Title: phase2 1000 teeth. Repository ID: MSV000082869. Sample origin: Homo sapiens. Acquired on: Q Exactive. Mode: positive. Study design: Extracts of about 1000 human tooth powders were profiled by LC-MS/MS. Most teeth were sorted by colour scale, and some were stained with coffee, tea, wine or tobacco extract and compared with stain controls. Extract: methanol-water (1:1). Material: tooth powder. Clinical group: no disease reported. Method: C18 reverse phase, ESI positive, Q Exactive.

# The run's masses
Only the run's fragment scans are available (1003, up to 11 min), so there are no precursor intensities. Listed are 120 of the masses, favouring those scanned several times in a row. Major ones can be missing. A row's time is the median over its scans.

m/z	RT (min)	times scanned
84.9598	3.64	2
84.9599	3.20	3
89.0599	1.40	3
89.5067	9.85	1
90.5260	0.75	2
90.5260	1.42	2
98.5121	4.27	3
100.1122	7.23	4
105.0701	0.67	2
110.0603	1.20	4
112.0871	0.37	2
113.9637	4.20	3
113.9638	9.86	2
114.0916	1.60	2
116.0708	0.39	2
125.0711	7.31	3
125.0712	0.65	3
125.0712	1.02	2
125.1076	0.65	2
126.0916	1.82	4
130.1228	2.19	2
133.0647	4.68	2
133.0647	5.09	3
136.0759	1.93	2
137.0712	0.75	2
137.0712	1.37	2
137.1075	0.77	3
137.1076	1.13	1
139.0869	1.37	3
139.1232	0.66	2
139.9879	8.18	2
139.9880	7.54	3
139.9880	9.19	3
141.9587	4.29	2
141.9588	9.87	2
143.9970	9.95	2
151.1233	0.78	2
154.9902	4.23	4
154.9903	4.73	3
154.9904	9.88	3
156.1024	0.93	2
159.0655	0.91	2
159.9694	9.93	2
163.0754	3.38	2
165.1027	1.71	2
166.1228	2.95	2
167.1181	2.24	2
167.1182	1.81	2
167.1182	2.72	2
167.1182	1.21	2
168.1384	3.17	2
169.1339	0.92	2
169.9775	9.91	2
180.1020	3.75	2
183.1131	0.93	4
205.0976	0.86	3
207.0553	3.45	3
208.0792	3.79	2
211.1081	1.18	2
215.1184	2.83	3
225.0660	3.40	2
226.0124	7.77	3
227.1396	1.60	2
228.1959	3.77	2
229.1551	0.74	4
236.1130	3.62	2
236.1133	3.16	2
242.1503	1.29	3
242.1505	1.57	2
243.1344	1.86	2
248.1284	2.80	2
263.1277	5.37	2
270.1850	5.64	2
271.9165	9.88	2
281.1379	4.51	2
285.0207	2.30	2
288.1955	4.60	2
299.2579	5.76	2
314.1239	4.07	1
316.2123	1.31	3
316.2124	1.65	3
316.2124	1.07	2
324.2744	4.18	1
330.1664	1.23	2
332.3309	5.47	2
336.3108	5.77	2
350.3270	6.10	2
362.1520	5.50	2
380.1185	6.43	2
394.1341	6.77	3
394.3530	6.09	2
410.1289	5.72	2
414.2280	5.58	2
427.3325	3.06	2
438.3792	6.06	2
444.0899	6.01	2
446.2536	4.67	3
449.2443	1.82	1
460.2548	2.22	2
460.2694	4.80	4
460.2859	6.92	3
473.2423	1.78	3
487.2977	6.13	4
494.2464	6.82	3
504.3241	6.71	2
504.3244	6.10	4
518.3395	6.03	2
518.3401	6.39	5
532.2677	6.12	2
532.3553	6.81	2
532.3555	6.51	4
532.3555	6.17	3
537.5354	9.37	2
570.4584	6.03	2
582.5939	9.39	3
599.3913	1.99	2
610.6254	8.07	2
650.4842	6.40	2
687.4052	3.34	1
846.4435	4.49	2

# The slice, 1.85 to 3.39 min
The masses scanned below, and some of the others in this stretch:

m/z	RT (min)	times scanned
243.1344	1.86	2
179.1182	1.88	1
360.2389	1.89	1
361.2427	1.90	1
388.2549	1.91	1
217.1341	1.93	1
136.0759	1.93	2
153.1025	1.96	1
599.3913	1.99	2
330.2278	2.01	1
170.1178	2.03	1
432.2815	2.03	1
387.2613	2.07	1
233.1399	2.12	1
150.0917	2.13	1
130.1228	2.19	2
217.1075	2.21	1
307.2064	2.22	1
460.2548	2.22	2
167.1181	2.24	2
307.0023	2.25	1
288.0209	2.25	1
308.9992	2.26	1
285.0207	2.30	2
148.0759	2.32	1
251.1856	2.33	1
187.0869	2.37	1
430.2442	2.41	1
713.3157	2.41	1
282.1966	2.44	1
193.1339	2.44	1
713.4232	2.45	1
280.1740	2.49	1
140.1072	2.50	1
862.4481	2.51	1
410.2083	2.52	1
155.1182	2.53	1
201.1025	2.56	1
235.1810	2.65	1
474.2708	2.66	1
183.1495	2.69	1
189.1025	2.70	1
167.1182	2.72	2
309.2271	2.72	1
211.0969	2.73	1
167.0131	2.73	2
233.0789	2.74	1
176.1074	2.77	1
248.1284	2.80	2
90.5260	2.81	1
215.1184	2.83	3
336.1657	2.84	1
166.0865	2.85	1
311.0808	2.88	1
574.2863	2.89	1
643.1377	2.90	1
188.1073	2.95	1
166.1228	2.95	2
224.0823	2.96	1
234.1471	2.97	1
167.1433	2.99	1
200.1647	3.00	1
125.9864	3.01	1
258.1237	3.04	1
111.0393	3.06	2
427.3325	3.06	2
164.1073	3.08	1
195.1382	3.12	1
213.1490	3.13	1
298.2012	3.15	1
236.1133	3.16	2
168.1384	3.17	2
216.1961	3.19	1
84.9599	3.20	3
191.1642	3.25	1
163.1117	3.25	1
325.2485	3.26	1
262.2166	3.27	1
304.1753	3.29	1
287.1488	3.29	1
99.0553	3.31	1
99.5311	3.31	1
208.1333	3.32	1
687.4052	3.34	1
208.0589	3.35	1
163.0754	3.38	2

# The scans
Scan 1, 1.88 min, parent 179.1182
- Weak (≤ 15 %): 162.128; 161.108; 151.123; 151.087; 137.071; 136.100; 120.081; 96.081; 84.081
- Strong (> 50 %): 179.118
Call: Composition C10H15N2O+; not identified further. (p = 0.93).
Peak formulas, by exact mass:
- 179.118 precursor
- 161.108 C10H13N2+ (loss of H2O)
- 151.123 C9H15N2+ (loss of CO)
- 151.087 C8H11N2O+ (loss of C2H4)
- 137.071 C7H9N2O+ (loss of C3H6)
- 136.100 C8H12N2+•
- 120.081 C8H10N+ (loss of C2H5NO)
- 96.081 C6H10N+ (loss of C4H5NO)
- 84.081 C5H10N+ (loss of C5H5NO)

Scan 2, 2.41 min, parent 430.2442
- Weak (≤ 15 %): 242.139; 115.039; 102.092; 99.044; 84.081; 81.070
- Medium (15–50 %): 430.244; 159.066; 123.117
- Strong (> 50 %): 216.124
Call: Likely COC(=O)CCC(=O)OCCN1C(C)(C)CC(OC(=O)CCC(=O)OC)CC1(C)C (C21H35NO8, [M+H]+). (p = 0.78). Likely class: Carboxylic acids and derivatives.
Candidates for C21H35NO8 [M+H]+, with the chance of each:
- COC(=O)CCC(=O)OCCN1C(C)(C)CC(OC(=O)CCC(=O)OC)CC1(C)C, p=0.78
- something else, p=0.22
Peak formulas, by exact mass:
- 430.244 precursor
- 242.139 C12H20NO4+ (loss of C9H16O4)
- 216.124 C10H18NO4+
- 159.066 C7H11O4+
- 123.117 C9H15+
- 115.039 C5H7O3+
- 102.092 C5H12NO+
- 99.044 C5H7O2+
- 84.081 C5H10N+ tetrahydropyridinium (piperidine type)
- 81.070 C6H9+

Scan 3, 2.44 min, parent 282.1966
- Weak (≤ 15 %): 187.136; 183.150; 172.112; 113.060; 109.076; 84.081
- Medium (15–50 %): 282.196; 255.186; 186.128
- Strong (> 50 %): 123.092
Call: Composition C18H24N3+; not identified further. A better scan would help confirm this. (p = 0.92).
Peak formulas, by exact mass:
- 282.196 precursor
- 255.186 C17H23N2+ (loss of HCN)
- 186.128 C13H16N+ (loss of C5H8N2)
- 172.112 C12H14N+ (loss of C6H10N2)
- 123.092 C7H11N2+ (loss of C11H13N)

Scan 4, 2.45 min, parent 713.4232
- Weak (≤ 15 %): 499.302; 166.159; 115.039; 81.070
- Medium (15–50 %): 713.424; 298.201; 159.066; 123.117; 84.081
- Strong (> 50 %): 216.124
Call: Ion formula probably C36H61N2O12+. (p = 0.67).
Peak formulas, by exact mass:
- 713.424 precursor
- 499.302 C25H43N2O8+
- 298.201 C16H28NO4+
- 216.124 C10H18NO4+
- 166.159 C11H20N+
- 159.066 C7H11O4+
- 123.117 C9H15+
- 115.039 C5H7O3+
- 84.081 C5H10N+
- 81.070 C6H9+

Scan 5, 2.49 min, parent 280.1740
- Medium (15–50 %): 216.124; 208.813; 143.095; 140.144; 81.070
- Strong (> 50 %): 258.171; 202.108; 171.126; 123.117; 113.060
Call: Fragments with one fitting formula: 140.144 C9H18N+, 123.117 C9H15+, 81.070 C6H9+. No formula scored well. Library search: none.

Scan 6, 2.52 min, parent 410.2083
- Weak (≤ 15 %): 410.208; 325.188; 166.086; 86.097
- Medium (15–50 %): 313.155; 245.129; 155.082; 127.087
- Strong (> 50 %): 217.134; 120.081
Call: Likely Pro-Phe-Phe, O=C(O)C(Cc1ccccc1)NC(=O)C(Cc1ccccc1)NC(=O)C1CCCN1 or a close isomer (C23H27N3O4, [M+H]+). (p = 0.70). Likely class: Carboxylic acids and derivatives.
Peak formulas, by exact mass:
- 410.208 precursor
- 313.155 C18H21N2O3+ (loss of C5H7NO)
- 245.129 C14H17N2O2+ (loss of C9H11NO2)
- 217.134 C13H17N2O+ (loss of C10H11NO3)
- 166.086 C9H12NO2+
- 155.082 C7H11N2O2+
- 127.087 C6H11N2O+
- 120.081 C8H10N+
- 86.097 C5H12N+

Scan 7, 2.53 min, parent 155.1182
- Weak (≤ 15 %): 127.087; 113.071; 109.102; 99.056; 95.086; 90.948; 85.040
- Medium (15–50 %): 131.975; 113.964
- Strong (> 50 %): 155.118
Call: Ion formula probably C8H15N2O+. Another ion of the same compound would help confirm this.

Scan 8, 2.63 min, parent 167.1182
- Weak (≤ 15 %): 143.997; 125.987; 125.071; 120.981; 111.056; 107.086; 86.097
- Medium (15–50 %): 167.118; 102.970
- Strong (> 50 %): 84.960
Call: Ion formula probably C9H15N2O+. A better scan would help confirm this. Much of the strong signal is not assigned to this ion.

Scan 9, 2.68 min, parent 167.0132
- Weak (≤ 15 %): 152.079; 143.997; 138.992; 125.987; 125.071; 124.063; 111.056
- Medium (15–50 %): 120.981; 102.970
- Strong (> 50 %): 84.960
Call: Likely inorganic or metal-containing ion. (p = 0.80)

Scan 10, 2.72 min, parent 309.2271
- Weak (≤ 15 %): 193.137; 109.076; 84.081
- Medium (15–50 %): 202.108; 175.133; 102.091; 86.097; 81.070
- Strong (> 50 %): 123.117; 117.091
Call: Fragments with one fitting formula: 117.091 C6H13O2+, 109.076 C6H9N2+, 102.091 C5H12NO+, 86.097 C5H12N+, 84.081 C5H10N+, 81.070 C6H9+. Often a marker: 86.097 (leucine or isoleucine immonium); isomers are possible. No formula scored well. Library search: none.

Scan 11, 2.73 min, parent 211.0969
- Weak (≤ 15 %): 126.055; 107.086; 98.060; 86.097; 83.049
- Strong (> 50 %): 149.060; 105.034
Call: Likely 2-(2-Hydroxyethoxy)ethyl benzoate, O=C(OCCOCCO)c1ccccc1 (C11H14O4, [M+H]+). (p = 0.75).
Candidates for C11H14O4 [M+H]+, with the chance of each:
- 2-(2-Hydroxyethoxy)ethyl benzoate, O=C(OCCOCCO)c1ccccc1, p=0.75
- something else, p=0.25
Peak formulas, by exact mass:
- 149.060 C9H9O2+ (loss of C2H6O2)
- 105.034 C7H5O+ benzoyl

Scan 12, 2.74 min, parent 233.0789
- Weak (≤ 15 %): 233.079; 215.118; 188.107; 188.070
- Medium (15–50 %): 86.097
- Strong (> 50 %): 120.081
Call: Elutes with scan 11, and the two masses fit one molecule, C11H14O4, as [M+H]+ there and [M+Na]+ here. From this scan alone: Fragments with one fitting formula: 86.097 C5H12N+. Often a marker: 86.097 (leucine or isoleucine immonium); isomers are possible. No formula scored well. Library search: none.

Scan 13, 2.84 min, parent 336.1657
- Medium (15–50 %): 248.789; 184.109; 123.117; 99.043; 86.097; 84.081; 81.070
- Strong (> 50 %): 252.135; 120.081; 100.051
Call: Ion formula probably C14H26NO8+. A better scan would help confirm this. (p = 0.85).
Peak formulas, by exact mass:
- 123.117 C9H15+
- 81.070 C6H9+

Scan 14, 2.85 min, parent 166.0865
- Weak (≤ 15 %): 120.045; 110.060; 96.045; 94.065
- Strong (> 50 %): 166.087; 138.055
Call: [M+H]+ of C9H11NO2; best candidate, uncertain: benzocaine, CCOC(=O)c1ccc(N)cc1. (p = 0.67).
Candidates for C9H11NO2 [M+H]+, with the chance of each:
- benzocaine, CCOC(=O)c1ccc(N)cc1, p=0.67
- Ethyl 3-aminobenzoate, CCOC(=O)c1cccc(N)c1, p=0.10
- something else, p=0.23
Peak formulas, by exact mass:
- 166.087 precursor
- 138.055 C7H8NO2+ (loss of C2H4)
- 94.065 C6H8N+ (loss of C3H4O2)

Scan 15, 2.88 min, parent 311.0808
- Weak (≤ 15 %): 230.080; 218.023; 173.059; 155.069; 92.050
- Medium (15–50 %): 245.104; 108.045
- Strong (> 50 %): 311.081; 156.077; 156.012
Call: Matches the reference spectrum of Sulfadimethoxine. Formula C12H14N4O4S, ion [M+H]+, structure c1(OC)nc(NS(=O)(=O)c2ccc(N)cc2)cc(OC)n1. No standard was run, so an isomer is possible. Belongs to Benzene and substituted derivatives.
Peak formulas, by exact mass:
- 311.081 precursor
- 245.104 C12H13N4O2+ (loss of H2O2S)
- 218.023 C6H8N3O4S+ (loss of C6H7N)
- 156.077 C6H10N3O2+ (loss of C6H5NO2S)
- 156.012 C6H6NO2S+ (loss of C6H9N3O2)
- 108.045 C6H6NO+
- 92.050 C6H6N+

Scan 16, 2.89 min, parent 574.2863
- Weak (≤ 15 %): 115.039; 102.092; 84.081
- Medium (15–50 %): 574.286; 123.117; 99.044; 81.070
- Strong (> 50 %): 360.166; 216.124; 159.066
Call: Ion formula probably C27H44NO12+. (p = 0.78).
Peak formulas, by exact mass:
- 574.286 precursor
- 360.166 C16H26NO8+
- 216.124 C10H18NO4+
- 159.066 C7H11O4+
- 123.117 C9H15+
- 115.039 C5H7O3+
- 102.092 C5H12NO+
- 99.044 C5H7O2+
- 84.081 C5H10N+
- 81.070 C6H9+

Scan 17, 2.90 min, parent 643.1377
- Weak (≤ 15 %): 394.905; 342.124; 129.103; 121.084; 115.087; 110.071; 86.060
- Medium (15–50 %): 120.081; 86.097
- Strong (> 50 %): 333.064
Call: Elutes with scan 15, and the two masses fit one molecule, C12H14N4O4S, as [M+H]+ there and [2M+Na]+ here. Without that clue: Fragments with one fitting formula: 129.103 C6H13N2O+, 120.081 C8H10N+, 115.087 C5H11N2O+, 110.071 C5H8N3+, 86.097 C5H12N+, 86.060 C4H8NO+. Often a marker: 120.081 (phenylalanine immonium), 86.097 (leucine or isoleucine immonium); isomers are possible. No formula scored well. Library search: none.

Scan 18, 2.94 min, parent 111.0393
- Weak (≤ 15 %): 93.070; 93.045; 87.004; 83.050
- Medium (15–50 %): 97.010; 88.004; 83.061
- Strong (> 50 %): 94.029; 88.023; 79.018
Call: No formula scored well. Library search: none.

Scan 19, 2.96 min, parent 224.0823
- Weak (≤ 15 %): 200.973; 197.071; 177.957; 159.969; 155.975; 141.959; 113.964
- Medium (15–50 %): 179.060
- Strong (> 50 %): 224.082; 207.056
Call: Likely phenazine-1-carboxamide, NC(=O)c1cccc2nc3ccccc3nc12 (C13H9N3O, [M+H]+). (p = 0.86).
Candidates for C13H9N3O [M+H]+, with the chance of each:
- phenazine-1-carboxamide, NC(=O)c1cccc2nc3ccccc3nc12, p=0.86
- something else, p=0.14
Peak formulas, by exact mass:
- 224.082 precursor
- 207.056 C13H7N2O+ (loss of NH3)
- 197.071 C12H9N2O+ (loss of HCN)
- 179.060 C12H7N2+ (loss of CH3NO)

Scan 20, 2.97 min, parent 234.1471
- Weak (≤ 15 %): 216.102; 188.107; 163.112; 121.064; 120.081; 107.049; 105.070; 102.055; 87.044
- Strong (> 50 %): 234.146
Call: Neutral losses: C2H6O to 188.107. Fragments with one fitting formula: 120.081 C8H10N+, 105.070 C8H9+, 102.055 C4H8NO2+, 87.044 C4H7O2+. Often a marker: 120.081 (phenylalanine immonium); isomers are possible. No formula scored well. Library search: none.

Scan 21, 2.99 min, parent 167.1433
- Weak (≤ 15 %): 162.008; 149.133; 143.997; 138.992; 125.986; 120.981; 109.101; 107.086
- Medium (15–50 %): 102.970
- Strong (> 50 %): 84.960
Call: Composition C11H19O+; not identified further. A better scan would help confirm this. Much of the strong signal is not assigned to this ion.

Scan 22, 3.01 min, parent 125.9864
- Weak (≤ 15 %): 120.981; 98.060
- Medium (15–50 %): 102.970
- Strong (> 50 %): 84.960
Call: Likely calcium adduct ion: CaC3H4NO2+. (p = 0.65)

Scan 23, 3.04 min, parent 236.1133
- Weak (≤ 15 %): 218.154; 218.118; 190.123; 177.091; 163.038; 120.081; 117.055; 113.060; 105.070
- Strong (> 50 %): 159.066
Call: Likely triacetin, CC(=O)OCC(COC(C)=O)OC(C)=O (C9H14O6, [M+NH4]+). (p = 0.88).
Candidates for C9H14O6 [M+NH4]+, with the chance of each:
- triacetin, CC(=O)OCC(COC(C)=O)OC(C)=O, p=0.88
- something else, p=0.12
Peak formulas, by exact mass:
- 159.066 C7H11O4+ (loss of C2H7NO2)
- 113.060 C6H9O2+ (loss of C3H9NO4)

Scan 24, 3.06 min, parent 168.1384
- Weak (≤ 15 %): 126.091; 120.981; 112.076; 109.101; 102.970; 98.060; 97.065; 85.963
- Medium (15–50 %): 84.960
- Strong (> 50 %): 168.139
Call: Composition C10H18NO+; not identified further. Another ion of the same compound would help confirm this. (p = 0.97).
Peak formulas, by exact mass:
- 168.139 precursor
- 126.091 C7H12NO+ (loss of C3H6)
- 112.076 C6H10NO+ (loss of C4H8)
- 109.101 C8H13+ (loss of C2H5NO)
- 98.060 C5H8NO+ (loss of C5H10)
- 97.065 C6H9O+ (loss of C4H9N)

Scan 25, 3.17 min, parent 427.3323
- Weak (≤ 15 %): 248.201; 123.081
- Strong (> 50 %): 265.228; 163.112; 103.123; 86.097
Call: C27H43N2O2+; most likely C27H42N2O2 as [M+H]+. No structure assigned. (p = 0.78). Likely class: Benzene and substituted derivatives.
Peak formulas, by exact mass:
- 265.228 C16H29N2O+ (loss of C11H14O)
- 163.112 C11H15O+
- 103.123 C5H15N2+
- 86.097 C5H12N+

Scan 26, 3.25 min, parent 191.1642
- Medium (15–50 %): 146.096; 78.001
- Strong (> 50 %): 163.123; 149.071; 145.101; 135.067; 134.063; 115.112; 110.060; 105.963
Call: Fragments with one fitting formula: 115.112 C7H15O+. No formula scored well. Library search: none.

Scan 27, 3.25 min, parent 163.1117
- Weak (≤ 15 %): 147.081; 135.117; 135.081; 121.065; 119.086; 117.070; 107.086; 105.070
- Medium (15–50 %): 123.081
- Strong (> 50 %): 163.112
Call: Composition C11H15O+; not identified further. May be an in-source fragment. (p = 1.00).
Peak formulas, by exact mass:
- 163.112 precursor
- 147.081 C10H11O+ (loss of CH4)
- 135.117 C10H15+ (loss of CO)
- 135.081 C9H11O+ (loss of C2H4)
- 123.081 C8H11O+ (loss of C3H4)
- 121.065 C8H9O+ (loss of C3H6)
- 119.086 C9H11+ (loss of C2H4O)
- 117.070 C9H9+ (loss of C2H6O)
- 107.086 C8H11+ (loss of C3H4O)
- 105.070 C8H9+ (loss of C3H6O)

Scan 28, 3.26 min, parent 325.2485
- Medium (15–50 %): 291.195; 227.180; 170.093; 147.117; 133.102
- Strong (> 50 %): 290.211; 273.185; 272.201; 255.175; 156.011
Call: Ion formula probably C18H33N2O3+. This spectrum alone may not be enough to confirm it. (p = 0.56).
Peak formulas, by exact mass:
- 290.211 C18H28NO2+ (loss of H2O + NH3)
- 272.201 C18H26NO+ (loss of 2 H2O + NH3)
- 227.180 C17H23+
- 147.117 C11H15+ (loss of C7H18N2O3)
- 133.102 C10H13+ (loss of C8H20N2O3)

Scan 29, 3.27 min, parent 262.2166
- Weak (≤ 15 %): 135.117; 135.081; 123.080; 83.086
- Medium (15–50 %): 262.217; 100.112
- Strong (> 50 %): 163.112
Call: Composition C17H28NO+; not identified further. (p = 1.00).
Peak formulas, by exact mass:
- 262.217 precursor
- 163.112 C11H15O+ (loss of C6H13N)
- 100.112 C6H14N+ (loss of C11H14O)

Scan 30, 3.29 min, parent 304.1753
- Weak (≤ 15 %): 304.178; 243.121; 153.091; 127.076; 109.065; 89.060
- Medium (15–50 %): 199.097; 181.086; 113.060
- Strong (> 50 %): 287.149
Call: Ion formula probably C14H26NO6+. (p = 0.62).
Peak formulas, by exact mass:
- 304.178 precursor
- 287.149 C14H23O6+ (loss of NH3)
- 199.097 C10H15O4+ (loss of C4H11NO2)
- 153.091 C9H13O2+ (loss of C5H13NO4)
- 127.076 C7H11O2+ (loss of C7H15NO4)
- 113.060 C6H9O2+ (loss of C8H17NO4)
- 109.065 C7H9O+ (loss of C7H17NO5)
- 89.060 C4H9O2+

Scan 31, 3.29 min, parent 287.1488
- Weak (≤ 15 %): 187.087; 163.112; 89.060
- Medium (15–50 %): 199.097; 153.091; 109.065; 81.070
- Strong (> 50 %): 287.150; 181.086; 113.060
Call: Ion formula probably C14H23O6+. This spectrum alone may not be enough to confirm it. (p = 0.52).
Candidates for C14H22O6 [M+H]+, with the chance of each:
- C=C(C)C(=O)OCCOCCOCCOC(=O)C(=C)C, p=0.31
- something else, p=0.69
Peak formulas, by exact mass:
- 287.150 precursor
- 199.097 C10H15O4+ (loss of C4H8O2)
- 181.086 C10H13O3+ (loss of C4H10O3)
- 163.112 C11H15O+ (loss of C3H8O5)
- 153.091 C9H13O2+ (loss of C5H10O4)
- 113.060 C6H9O2+ (loss of C8H14O4)
- 109.065 C7H9O+ (loss of C7H14O5)
- 89.060 C4H9O2+ (loss of C10H14O4)
- 81.070 C6H9+

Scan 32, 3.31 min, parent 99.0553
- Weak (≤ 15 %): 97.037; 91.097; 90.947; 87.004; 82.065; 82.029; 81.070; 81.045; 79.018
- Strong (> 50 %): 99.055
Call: C4H7N2O+; most likely C4H6N2O as [M+H]+. No structure assigned.

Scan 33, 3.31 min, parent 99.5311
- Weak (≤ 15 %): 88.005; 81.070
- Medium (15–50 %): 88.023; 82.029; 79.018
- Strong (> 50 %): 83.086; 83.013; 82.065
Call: No formula scored well. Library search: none.

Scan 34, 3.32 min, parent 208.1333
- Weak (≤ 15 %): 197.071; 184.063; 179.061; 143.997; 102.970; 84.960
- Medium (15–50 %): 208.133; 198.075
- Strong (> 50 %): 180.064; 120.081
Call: Composition C12H18NO2+; not identified further. (p = 0.99).
Peak formulas, by exact mass:
- 208.133 precursor
- 120.081 C8H10N+ (loss of C4H8O2)

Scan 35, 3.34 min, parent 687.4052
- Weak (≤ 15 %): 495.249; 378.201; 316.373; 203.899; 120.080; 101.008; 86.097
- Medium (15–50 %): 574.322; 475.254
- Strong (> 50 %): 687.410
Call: C33H56N6NaO8+; most likely C33H56N6O8 as [M+Na]+. No structure assigned. A better scan would help confirm this. (p = 0.90).
Peak formulas, by exact mass:
- 687.410 precursor
- 574.322 C27H45N5NaO7+ (loss of C6H11NO)
- 495.249 C26H36N2NaO6+ (loss of C7H20N4O2)
- 120.080 C8H10N+
- 86.097 C5H12N+

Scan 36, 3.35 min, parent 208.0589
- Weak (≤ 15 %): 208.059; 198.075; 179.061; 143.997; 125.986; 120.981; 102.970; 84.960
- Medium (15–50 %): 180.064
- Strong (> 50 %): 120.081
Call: Ion formula probably C13H7N2O+. What was isolated is the M+1 isotope of that ion.

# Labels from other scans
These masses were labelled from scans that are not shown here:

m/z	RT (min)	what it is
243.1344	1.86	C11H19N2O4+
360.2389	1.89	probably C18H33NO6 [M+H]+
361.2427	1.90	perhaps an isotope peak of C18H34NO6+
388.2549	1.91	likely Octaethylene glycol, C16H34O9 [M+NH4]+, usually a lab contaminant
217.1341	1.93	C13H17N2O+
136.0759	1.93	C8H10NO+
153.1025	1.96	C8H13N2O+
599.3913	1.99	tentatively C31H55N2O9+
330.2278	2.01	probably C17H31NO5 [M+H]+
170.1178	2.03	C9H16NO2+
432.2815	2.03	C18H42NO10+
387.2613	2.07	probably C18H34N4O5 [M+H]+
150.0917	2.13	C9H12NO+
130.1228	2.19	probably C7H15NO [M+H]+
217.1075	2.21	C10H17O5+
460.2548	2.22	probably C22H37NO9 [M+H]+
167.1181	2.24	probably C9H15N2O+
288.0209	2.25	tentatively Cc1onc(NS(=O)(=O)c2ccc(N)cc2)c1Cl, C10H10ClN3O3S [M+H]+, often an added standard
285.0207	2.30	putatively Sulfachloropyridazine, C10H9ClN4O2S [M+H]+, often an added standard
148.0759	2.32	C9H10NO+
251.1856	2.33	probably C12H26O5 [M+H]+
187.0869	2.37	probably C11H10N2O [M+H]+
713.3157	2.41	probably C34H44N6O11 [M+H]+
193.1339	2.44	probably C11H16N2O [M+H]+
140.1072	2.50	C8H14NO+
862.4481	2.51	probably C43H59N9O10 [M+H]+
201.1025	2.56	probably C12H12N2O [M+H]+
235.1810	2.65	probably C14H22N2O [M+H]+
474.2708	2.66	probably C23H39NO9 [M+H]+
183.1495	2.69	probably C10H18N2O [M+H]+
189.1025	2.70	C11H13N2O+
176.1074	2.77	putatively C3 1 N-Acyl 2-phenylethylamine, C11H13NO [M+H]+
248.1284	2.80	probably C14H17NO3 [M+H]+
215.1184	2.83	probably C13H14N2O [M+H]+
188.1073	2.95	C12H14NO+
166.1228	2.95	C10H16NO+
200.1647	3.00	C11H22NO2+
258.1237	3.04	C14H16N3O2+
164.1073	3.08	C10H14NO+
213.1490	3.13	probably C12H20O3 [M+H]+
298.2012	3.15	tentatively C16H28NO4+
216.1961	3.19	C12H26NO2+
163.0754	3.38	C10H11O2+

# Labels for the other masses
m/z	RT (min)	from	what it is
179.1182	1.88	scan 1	C10H15N2O+
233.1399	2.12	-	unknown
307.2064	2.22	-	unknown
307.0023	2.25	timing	probably [M+Na]+ of the molecule that gives 285.0207 (putatively Sulfachloropyridazine), often an added standard
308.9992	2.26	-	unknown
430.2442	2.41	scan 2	likely COC(=O)CCC(=O)OCCN1C(C)(C)CC(OC(=O)CCC(=O)OC)CC1(C)C, C21H35NO8 [M+H]+, usually a lab contaminant
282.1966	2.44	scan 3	probably C18H24N3+
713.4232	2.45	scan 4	tentatively C36H61N2O12+
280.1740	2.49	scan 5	unknown
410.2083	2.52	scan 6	likely Pro-Phe-Phe or an isomer, C23H27N3O4 [M+H]+
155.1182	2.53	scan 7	tentatively C8H15N2O+
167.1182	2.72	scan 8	tentatively C9H15N2O+ (the spectrum may be mixed)
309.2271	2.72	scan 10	unknown
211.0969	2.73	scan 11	likely 2-(2-Hydroxyethoxy)ethyl benzoate, C11H14O4 [M+H]+, usually a lab contaminant
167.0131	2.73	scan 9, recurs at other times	probably an inorganic or metal-containing ion (perhaps background, or a peak's tail)
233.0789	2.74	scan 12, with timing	probably [M+Na]+ of the molecule that gives 211.0969 (likely 2-(2-Hydroxyethoxy)ethyl benzoate), usually a lab contaminant
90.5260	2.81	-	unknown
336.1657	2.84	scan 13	tentatively C14H26NO8+
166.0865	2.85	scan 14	tentatively benzocaine, C9H11NO2 [M+H]+
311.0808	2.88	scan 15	putatively Sulfadimethoxine, C12H14N4O4S [M+H]+, often an added standard
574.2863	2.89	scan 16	tentatively C27H44NO12+
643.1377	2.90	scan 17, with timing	probably [2M+Na]+ of the molecule that gives 311.0808 (putatively Sulfadimethoxine), often an added standard
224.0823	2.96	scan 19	likely phenazine-1-carboxamide, C13H9N3O [M+H]+
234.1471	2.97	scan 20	unknown
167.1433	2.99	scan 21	probably C11H19O+ (the spectrum may be mixed)
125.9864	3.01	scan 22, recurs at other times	probably a calcium adduct ion (perhaps background, or a peak's tail)
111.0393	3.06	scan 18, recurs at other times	unknown (perhaps background, or a peak's tail)
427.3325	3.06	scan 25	probably C27H42N2O2 [M+H]+
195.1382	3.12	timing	probably [M+H-H2O]+ of the molecule that gives 213.1490 (C12H20O3)
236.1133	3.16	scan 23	likely triacetin, C9H14O6 [M+NH4]+
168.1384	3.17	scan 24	probably C10H18NO+
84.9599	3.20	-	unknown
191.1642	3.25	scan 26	unknown
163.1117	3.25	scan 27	C11H15O+
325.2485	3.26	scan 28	tentatively C18H33N2O3+
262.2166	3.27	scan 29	C17H28NO+
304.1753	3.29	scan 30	tentatively C14H26NO6+
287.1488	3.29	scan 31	tentatively C14H23O6+
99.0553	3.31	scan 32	probably C4H6N2O [M+H]+
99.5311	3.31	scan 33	unknown
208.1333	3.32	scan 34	C12H18NO2+
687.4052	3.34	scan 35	probably C33H56N6O8 [M+Na]+
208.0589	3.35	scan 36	perhaps an isotope peak of C13H7N2O+

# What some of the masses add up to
- At 2.30 min, 2 masses probably come from one molecule, putatively Sulfachloropyridazine (C10H9ClN4O2S), often an added standard: 285.0207 [M+H]+ and 307.0023 [M+Na]+.
- At 2.73 min, 2 masses probably come from one molecule, likely 2-(2-Hydroxyethoxy)ethyl benzoate (C11H14O4), usually a lab contaminant: 211.0969 [M+H]+ and 233.0789 [M+Na]+.
- At 2.88 min, 2 masses probably come from one molecule, putatively Sulfadimethoxine (C12H14N4O4S), often an added standard: 311.0808 [M+H]+ and 643.1377 [2M+Na]+.
- At 3.13 min, 2 masses probably come from one molecule, C12H20O3: 213.1490 [M+H]+ and 195.1382 [M+H-H2O]+.